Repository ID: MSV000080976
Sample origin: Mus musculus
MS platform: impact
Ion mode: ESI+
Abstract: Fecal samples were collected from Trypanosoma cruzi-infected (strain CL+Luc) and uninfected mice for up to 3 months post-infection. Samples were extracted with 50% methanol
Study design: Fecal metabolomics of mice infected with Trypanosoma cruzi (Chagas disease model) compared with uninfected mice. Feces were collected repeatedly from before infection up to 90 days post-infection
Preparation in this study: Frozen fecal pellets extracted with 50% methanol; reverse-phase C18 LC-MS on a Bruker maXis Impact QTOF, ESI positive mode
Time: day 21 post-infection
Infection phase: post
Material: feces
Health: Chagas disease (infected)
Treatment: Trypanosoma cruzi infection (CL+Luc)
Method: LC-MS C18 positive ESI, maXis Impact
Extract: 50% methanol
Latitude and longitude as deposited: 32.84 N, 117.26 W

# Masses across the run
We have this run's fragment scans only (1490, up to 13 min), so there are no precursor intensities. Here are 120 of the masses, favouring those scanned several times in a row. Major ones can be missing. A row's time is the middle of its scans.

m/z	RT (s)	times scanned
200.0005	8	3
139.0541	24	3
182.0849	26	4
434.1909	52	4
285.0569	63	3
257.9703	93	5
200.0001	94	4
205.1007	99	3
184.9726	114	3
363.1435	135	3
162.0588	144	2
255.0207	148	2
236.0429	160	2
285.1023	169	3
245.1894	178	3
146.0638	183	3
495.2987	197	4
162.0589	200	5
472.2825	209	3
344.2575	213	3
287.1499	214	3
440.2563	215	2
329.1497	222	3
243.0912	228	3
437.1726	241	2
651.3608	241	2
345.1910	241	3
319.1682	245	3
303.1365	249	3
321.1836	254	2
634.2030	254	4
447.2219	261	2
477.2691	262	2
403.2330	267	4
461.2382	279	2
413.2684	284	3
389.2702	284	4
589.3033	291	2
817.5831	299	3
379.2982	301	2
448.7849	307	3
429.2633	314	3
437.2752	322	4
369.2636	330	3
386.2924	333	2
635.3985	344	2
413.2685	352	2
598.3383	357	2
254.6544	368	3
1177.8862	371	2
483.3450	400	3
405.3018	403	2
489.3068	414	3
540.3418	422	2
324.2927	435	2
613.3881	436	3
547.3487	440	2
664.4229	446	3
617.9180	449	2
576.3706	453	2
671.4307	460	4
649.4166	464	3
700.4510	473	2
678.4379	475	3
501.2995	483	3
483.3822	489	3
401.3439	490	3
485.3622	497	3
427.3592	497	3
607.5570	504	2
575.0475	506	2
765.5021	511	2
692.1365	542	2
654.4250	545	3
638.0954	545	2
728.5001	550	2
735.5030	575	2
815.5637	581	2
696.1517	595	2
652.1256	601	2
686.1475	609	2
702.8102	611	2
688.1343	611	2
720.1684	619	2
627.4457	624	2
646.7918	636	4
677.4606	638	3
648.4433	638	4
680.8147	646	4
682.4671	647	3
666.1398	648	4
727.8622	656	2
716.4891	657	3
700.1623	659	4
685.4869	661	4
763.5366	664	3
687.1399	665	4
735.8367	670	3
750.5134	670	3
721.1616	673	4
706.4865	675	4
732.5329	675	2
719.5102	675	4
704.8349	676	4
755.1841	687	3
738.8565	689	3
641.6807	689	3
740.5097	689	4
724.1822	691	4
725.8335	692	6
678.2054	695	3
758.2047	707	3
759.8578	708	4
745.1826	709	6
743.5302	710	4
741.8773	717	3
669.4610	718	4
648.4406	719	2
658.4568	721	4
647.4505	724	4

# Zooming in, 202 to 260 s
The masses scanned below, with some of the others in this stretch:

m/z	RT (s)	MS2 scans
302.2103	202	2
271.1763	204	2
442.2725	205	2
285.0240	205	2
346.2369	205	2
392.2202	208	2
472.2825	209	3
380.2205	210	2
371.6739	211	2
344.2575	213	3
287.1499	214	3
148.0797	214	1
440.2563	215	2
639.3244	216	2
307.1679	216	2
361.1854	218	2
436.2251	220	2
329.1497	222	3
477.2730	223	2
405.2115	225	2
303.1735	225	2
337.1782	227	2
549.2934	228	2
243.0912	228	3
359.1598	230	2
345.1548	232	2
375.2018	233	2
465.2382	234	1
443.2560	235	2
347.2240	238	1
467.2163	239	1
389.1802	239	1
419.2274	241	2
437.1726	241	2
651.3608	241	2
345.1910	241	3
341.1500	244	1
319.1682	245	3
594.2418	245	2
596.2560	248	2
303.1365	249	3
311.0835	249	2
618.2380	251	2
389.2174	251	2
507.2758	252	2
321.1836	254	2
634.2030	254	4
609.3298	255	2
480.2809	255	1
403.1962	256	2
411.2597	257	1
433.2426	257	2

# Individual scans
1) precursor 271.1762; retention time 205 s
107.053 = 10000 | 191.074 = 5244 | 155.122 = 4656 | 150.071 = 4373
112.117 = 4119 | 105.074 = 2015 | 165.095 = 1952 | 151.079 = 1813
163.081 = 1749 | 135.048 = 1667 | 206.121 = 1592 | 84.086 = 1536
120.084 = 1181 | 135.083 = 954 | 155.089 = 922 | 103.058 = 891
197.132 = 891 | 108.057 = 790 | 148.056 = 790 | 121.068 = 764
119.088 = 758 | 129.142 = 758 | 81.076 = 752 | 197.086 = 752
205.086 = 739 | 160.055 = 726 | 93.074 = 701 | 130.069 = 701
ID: No confident match or formula.

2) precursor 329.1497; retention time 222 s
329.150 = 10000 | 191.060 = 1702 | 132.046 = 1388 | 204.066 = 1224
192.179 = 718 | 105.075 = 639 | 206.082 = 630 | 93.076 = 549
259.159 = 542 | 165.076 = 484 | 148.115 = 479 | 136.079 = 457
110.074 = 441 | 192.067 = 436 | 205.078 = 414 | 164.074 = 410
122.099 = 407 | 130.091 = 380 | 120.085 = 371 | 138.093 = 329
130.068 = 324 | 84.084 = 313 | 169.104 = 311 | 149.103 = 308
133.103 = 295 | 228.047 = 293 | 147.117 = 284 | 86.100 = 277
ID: Ion formula probably C16H22N2NaO4+. This ion alone may not settle the call.

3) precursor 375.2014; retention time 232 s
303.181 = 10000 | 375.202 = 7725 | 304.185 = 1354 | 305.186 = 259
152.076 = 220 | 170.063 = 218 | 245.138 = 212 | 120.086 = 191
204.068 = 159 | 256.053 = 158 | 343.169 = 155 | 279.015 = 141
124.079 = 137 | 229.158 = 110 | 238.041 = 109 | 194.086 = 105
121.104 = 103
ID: Likely formula C16H32O8 ([M+Na]+, ion C16H32NaO8+). Likely class: Carboxylic acids and derivatives. This scan alone may not settle the call.
Structure candidates for C16H32O8 [M+Na]+, most likely first: CCCOCCOCCOCCOCCOCCOCCC(=O)O (0.08) | CC(C)OCCOCCOCCOCCOCCOCCC(=O)O (0.06) | something else (0.86)

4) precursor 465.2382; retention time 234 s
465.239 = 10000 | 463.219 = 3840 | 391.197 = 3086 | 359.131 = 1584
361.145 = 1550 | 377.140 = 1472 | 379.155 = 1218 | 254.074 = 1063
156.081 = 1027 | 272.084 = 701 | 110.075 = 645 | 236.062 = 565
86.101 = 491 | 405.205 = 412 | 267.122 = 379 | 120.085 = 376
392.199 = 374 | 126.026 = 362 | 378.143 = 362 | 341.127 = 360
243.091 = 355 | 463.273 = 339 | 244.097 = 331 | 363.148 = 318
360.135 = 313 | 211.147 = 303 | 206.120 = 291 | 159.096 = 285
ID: Ion formula probably C25H34N2NaO5+. This ion alone may not settle the call.

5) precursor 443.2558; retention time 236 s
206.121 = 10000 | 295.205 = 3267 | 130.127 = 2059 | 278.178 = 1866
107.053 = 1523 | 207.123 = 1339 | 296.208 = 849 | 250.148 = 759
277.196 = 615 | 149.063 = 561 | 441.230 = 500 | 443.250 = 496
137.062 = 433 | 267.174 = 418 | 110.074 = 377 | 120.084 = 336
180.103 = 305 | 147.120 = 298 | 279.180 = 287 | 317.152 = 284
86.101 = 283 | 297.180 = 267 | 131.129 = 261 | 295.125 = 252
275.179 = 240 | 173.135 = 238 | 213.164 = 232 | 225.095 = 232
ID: Ion formula probably C25H35N2O5+. This scan alone may not settle the call. Much of the strong signal is not assigned to this ion.

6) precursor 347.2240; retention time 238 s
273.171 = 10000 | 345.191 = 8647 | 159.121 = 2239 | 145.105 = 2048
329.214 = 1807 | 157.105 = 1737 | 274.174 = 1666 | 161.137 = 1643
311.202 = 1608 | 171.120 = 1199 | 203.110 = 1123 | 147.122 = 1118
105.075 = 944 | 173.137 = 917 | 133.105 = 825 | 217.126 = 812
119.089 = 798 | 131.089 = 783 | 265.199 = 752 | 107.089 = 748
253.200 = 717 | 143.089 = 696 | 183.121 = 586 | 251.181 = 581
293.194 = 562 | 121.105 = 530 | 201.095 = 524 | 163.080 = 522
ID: Ion formula probably C21H31O4+. This ion alone may not settle the call. Much of the strong signal is not assigned to this ion.

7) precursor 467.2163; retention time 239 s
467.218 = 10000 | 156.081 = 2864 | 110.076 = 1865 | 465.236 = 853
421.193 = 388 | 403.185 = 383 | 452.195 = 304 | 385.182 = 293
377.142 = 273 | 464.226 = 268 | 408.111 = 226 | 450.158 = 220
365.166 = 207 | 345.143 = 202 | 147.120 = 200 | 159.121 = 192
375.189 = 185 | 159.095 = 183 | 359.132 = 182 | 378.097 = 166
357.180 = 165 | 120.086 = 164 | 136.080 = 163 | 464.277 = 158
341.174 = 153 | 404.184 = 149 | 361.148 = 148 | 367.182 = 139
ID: Ion formula probably C24H32N2NaO6+. This ion alone may not settle the call.
Annotated peaks: 467.218 = precursor | 452.195 = C23H29N2NaO6+• | 404.184 = C23H27NNaO4+ (loss of CH5NO2) | 403.185 = C19H28N2NaO6+ (loss of C5H4) | 375.189 = C18H28N2NaO5+ (loss of C6H4O) | 361.148 = C23H21O4+ | 345.143 = C16H22N2NaO5+ | 156.081 = C11H10N+

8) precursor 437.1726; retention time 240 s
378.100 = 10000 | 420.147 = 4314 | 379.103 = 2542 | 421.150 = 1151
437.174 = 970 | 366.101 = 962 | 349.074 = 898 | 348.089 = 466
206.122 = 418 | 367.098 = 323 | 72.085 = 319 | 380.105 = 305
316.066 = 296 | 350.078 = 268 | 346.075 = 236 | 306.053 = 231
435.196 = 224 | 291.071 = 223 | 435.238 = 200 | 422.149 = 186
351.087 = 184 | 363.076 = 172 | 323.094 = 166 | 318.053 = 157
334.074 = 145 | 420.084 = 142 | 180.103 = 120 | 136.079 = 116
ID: Formula candidates: C16H29N4O8S+, score 0.20. Neutral losses: NH3 to 420.147, C3H9N to 378.100.

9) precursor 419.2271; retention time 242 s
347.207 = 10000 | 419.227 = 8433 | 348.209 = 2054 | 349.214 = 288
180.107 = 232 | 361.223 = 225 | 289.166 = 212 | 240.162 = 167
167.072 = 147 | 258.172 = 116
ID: Likely formula C18H36O9 ([M+Na]+, ion C18H36NaO9+).
Structure candidates for C18H36O9 [M+Na]+, most likely first: CCCOCCOCCOCCOCCOCCOCCOCCC(=O)O (0.06) | O=C(O)CCOCCCOCCCOCCCOCCCOCC(O)CO (in silico) (0.04) | CC(C)OCCOCCOCCOCCOCCOCCOCCC(=O)O (0.04) | COCCOCCOCCOCCOCCCOCCCOCCC(=O)O (in silico) (0.03) | something else (0.83)

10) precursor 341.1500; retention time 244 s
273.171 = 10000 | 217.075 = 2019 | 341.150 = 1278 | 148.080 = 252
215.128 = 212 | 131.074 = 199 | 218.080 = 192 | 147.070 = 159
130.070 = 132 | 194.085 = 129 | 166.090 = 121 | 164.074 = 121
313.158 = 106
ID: Ion formula probably C17H22N2NaO4+. This ion alone may not settle the call. Much of the strong signal is not assigned to this ion.

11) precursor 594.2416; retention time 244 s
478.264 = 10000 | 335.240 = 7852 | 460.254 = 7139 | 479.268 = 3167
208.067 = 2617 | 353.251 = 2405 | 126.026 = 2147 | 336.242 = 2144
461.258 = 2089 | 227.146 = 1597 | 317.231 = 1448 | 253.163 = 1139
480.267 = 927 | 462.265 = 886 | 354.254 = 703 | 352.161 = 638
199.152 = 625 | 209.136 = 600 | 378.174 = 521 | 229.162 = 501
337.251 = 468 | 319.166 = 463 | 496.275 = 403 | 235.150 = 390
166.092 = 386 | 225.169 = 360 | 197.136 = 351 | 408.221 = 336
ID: Likely formula C26H43NO10S2 ([M+H]+, ion C26H44NO10S2+). Likely class: Steroids and steroid derivatives.
Annotated peaks: 496.275 = C26H42NO6S+ (loss of H2O4S) | 478.264 = C22H40NO10+ | 460.254 = C22H38NO9+ | 378.174 = C20H28NO4S+ | 317.231 = C21H33S+ | 253.163 = C15H25OS+ | 229.162 = C13H25OS+ | 227.146 = C16H19O+ | 209.136 = C13H21S+ | 199.152 = C12H23S+
Structure candidates for C26H43NO10S2 [M+H]+, most likely first: CC(CCC(=O)NCCS(=O)(=O)O)C1CCC2C3C(=O)CC4CC(OS(=O)(=O)O)CCC4(C)C3CC(O)C12C (in silico) (0.04) | CC(CCC(=O)NCCS(=O)(=O)O)C1CCC2C3C(OS(=O)(=O)O)CC4CC(=O)CCC4(C)C3CC(O)C12C (in silico) (0.03) | CC(CCC(=O)NCCS(=O)(=O)O)C1CCC2C3C(O)CC4CC(=O)CCC4(C)C3CC(OS(=O)(=O)O)C12C (in silico) (0.03) | something else (0.90)

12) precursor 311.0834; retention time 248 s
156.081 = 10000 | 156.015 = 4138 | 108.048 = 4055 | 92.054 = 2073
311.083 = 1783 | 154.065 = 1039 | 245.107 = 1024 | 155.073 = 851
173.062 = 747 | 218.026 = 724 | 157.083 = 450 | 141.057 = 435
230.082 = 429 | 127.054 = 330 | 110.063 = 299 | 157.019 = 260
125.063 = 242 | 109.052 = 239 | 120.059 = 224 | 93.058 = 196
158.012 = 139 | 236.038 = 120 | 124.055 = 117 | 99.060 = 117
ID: [M+H]+ of C12H14N4O4S, probably Sulfadimethoxine, COc1cc(NS(=O)(=O)c2ccc(N)cc2)nc(OC)n1. Likely class: Benzene and substituted derivatives.
Annotated peaks: 311.083 = precursor | 245.107 = C12H13N4O2+ (loss of H2O2S) | 218.026 = C6H8N3O4S+ (loss of C6H7N) | 156.081 = C11H10N+ | 108.048 = C3H10NOS+ | 92.054 = C3H10NS+
Structure candidates for C12H14N4O4S [M+H]+, most likely first: Sulfadimethoxine, COc1cc(NS(=O)(=O)c2ccc(N)cc2)nc(OC)n1 (0.79) | sulphamoprine, COc1cc(OC)nc(NS(=O)(=O)c2ccc(N)cc2)n1 (0.09) | Sulfadoxine, COc1ncnc(NS(=O)(=O)c2ccc(N)cc2)c1OC (0.05) | something else (0.07)

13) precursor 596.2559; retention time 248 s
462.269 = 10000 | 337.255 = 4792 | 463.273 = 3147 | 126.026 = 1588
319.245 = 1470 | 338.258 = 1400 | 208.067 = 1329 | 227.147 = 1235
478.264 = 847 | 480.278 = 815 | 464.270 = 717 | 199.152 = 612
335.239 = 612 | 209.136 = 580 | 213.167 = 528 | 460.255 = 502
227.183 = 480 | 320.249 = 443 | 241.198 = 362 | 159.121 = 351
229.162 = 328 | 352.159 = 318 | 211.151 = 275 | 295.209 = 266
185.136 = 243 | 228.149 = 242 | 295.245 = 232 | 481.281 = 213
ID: Tentatively 3-Sulfocholyltaurine, CC(CCC(=O)NCCS(=O)(=O)O)C1CCC2C3C(O)CC4CC(OS(=O)(=O)O)CCC4(C)C3CC(O)C12C or a related isomer (C26H45NO10S2, [M+H]+). Likely class: Steroids and steroid derivatives.
Annotated peaks: 462.269 = C22H40NO9+ | 337.255 = C24H33O+ | 335.239 = C24H31O+ | 227.183 = C14H27S+ | 227.147 = C13H23OS+ | 213.167 = C16H21+ | 209.136 = C13H21S+ | 199.152 = C12H23S+
Structure candidates for C26H45NO10S2 [M+H]+, most likely first: 3-Sulfocholyltaurine, CC(CCC(=O)NCCS(=O)(=O)O)C1CCC2C3C(O)CC4CC(OS(=O)(=O)O)CCC4(C)C3CC(O)C12C (0.40) | CC(CCC(=O)NCCS(=O)(=O)O)C1CCC2C3C(OS(=O)(=O)O)CC4CC(O)CCC4(C)C3CC(O)C12C (0.13) | CC(CCC(=O)NCCS(=O)(=O)O)C1CCC2C3C(OS(=O)(=O)O)C(O)C4CC(O)CCC4(C)C3CCC12C (0.06) | something else (0.41)

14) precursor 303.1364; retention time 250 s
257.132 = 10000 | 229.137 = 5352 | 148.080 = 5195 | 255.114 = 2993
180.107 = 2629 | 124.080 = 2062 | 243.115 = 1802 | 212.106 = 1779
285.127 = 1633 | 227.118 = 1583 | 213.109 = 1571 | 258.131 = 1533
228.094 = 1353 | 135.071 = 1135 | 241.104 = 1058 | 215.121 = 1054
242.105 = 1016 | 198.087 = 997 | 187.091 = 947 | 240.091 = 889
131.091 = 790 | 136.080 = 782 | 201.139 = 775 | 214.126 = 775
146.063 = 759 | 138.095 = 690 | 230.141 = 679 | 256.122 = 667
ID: The ion is C16H19N2O4+. This scan alone may not settle the call. Much of the strong signal is not assigned to this ion.

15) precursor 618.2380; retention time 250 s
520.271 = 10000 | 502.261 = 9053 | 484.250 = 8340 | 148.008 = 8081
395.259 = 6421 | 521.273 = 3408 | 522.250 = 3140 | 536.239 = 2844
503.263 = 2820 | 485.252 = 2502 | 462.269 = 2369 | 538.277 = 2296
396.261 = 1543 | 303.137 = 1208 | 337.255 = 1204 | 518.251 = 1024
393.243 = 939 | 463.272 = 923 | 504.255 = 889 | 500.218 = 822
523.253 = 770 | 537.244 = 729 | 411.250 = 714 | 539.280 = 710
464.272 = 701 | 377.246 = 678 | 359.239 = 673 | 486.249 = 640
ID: Appears at about the same time as scan 13, and together they fit one molecule, C26H45NO10S2, as [M+H]+ there and [M+Na]+ here. The ion is then C26H45NNaO10S2+.
Annotated peaks: 538.277 = C26H43NaO10+• | 148.008 = C4H6NO3S+

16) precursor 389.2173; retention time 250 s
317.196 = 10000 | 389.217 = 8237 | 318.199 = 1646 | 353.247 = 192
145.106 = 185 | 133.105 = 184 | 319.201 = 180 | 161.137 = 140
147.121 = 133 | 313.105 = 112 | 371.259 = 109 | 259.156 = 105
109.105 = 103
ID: Likely formula C17H34O8 ([M+Na]+, ion C17H34NaO8+). This scan alone may not settle the call.
Structure candidates for C17H34O8 [M+Na]+, most likely first: CCCCOCCOCCOCCOCCOCCOCCC(=O)O (0.23) | something else (0.77)

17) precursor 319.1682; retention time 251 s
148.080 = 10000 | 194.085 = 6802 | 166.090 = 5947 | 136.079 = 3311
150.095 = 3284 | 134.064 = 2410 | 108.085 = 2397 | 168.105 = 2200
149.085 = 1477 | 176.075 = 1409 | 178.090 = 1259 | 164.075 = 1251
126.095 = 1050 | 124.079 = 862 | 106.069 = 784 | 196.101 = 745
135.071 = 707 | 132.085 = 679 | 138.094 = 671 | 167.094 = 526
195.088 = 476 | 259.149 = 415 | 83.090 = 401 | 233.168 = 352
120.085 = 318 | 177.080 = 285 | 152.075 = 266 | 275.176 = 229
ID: Ion formula probably C17H23N2O4+. This scan alone may not settle the call. Much of the strong signal is not assigned to this ion.

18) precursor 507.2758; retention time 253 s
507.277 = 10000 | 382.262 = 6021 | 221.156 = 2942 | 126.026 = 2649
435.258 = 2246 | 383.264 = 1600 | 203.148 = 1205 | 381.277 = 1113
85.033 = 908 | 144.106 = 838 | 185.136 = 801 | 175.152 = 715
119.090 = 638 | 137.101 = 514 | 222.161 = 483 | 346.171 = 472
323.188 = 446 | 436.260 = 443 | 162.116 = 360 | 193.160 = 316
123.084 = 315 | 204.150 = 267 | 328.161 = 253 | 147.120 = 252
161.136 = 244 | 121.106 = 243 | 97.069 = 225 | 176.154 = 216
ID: Ion formula probably C23H43N2O8S+.
Annotated peaks: 507.277 = precursor | 435.258 = C20H39N2O6S+ (loss of C3H4O2) | 381.277 = C21H37N2O4+ | 346.171 = C16H28NO5S+ | 328.161 = C16H26NO4S+ | 323.188 = C18H27O5+ | 221.156 = C14H21O2+ | 203.148 = C11H23OS+ | 193.160 = C13H21O+ | 185.136 = C11H21S+ | 126.026 = C5H6N2S+• | 119.090 = C6H15S+

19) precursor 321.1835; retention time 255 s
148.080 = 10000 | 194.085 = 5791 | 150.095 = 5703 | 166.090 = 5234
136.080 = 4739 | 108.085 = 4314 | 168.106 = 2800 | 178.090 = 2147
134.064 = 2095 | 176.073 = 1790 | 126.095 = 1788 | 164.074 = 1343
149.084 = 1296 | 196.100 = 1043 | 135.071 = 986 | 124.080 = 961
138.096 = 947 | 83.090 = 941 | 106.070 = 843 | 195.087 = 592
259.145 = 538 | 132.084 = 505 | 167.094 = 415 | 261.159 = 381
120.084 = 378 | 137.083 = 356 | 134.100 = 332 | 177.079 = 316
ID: Ion formula probably C17H25N2O4+. The call may need more than this one scan. Much of the strong signal is not assigned to this ion.

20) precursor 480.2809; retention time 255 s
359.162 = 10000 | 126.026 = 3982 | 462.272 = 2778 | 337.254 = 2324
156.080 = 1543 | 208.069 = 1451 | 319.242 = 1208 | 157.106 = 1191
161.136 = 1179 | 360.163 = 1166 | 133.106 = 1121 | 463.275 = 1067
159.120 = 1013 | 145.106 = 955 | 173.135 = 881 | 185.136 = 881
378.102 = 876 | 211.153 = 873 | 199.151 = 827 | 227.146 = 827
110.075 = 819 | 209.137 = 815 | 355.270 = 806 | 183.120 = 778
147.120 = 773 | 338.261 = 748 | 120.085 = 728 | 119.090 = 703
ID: Ion formula probably C26H42NO5S+. Much of the strong signal is not assigned to this ion.

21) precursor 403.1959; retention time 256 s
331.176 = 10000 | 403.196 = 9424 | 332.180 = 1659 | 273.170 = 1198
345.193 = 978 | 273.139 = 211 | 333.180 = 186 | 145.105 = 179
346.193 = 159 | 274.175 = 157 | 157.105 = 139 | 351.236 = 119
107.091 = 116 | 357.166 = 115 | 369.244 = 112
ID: Likely formula C17H32O9 ([M+Na]+, ion C17H32NaO9+). Likely class: Carboxylic acids and derivatives.
Structure candidates for C17H32O9 [M+Na]+, most likely first: C=CCOCCOCCOCCOCCOCCOCCOCC(=O)O (0.21) | C=COCCOCCOCCOCCOCCOCCOCCC(=O)O (0.13) | C=CC(=O)OCCOCCOCCOCCOCCOCCOCCO (0.04) | something else (0.62)

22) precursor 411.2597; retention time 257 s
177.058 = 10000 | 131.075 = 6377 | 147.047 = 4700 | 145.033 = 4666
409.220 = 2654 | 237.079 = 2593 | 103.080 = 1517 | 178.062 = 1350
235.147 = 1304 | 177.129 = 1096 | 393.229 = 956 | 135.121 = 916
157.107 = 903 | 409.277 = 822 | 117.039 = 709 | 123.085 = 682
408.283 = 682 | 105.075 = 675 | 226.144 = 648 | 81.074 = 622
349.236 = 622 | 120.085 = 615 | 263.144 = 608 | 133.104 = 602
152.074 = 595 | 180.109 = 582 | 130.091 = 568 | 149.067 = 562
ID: Ion formula probably C19H39O9+. This ion alone may not settle the call. Much of the strong signal is not assigned to this ion.

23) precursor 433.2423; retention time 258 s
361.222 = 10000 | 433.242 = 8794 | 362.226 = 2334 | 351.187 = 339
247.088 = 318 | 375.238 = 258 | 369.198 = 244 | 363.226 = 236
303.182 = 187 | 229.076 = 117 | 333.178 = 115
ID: Likely formula C19H38O9 ([M+Na]+, ion C19H38NaO9+). Likely class: Carboxylic acids and derivatives.
Structure candidates for C19H38O9 [M+Na]+, most likely first: CCCCOCCOCCOCCOCCOCCOCCOCCC(=O)O (0.23) | something else (0.77)

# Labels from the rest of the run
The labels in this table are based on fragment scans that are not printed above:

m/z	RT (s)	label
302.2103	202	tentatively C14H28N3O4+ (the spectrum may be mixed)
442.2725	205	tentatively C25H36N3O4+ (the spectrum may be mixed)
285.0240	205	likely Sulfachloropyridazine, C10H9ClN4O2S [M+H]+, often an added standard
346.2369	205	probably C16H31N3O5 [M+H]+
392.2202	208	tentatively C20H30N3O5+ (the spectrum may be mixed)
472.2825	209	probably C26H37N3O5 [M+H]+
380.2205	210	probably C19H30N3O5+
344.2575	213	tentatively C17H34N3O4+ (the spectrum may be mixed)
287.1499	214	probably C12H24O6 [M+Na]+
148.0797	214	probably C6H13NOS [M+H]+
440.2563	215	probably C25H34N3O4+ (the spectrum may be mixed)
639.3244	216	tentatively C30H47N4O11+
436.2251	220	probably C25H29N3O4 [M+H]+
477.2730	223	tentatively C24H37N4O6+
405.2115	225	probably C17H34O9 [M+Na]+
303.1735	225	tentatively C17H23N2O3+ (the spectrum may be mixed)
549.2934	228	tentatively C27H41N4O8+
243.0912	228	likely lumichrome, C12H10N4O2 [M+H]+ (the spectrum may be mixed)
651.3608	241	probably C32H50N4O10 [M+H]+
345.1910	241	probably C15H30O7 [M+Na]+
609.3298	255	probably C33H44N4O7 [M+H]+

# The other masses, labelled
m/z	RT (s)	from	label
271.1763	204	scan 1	no label
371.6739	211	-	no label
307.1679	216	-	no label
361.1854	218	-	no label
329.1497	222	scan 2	tentatively C16H22N2NaO4+
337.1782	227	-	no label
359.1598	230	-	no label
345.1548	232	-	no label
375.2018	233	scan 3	probably C16H32O8 [M+Na]+
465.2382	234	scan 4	tentatively C25H34N2NaO5+
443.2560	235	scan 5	tentatively C25H35N2O5+ (the spectrum may be mixed)
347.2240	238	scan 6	tentatively C21H31O4+ (the spectrum may be mixed)
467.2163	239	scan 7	tentatively C24H32N2NaO6+
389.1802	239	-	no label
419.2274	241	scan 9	probably C18H36O9 [M+Na]+
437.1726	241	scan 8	no label
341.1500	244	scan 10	tentatively C17H22N2NaO4+ (the spectrum may be mixed)
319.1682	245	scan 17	tentatively C17H23N2O4+ (the spectrum may be mixed)
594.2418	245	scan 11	probably C26H43NO10S2 [M+H]+
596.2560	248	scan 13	tentatively 3-Sulfocholyltaurine or an isomer, C26H45NO10S2 [M+H]+
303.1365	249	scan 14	probably C16H19N2O4+ (the spectrum may be mixed)
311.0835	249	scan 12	likely Sulfadimethoxine, C12H14N4O4S [M+H]+, often an added standard
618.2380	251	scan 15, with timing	probably [M+Na]+ of the molecule that gives 596.2560 (tentatively 3-Sulfocholyltaurine or an isomer)
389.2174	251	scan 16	probably C17H34O8 [M+Na]+
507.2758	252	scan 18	tentatively C23H43N2O8S+
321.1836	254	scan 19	tentatively C17H25N2O4+ (the spectrum may be mixed)
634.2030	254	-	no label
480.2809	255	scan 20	tentatively C26H42NO5S+ (the spectrum may be mixed)
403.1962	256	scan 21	probably C17H32O9 [M+Na]+
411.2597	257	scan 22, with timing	probably [M+H]+ of the molecule that gives 433.2426 (C19H38O9)
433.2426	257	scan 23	probably C19H38O9 [M+Na]+

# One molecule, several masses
- At 248 s, 2 masses probably come from one molecule, tentatively 3-Sulfocholyltaurine or an isomer (C26H45NO10S2): 596.2560 [M+H]+ and 618.2380 [M+Na]+.
- At 257 s, 2 masses probably come from one molecule, C19H38O9: 433.2426 [M+Na]+ and 411.2597 [M+H]+.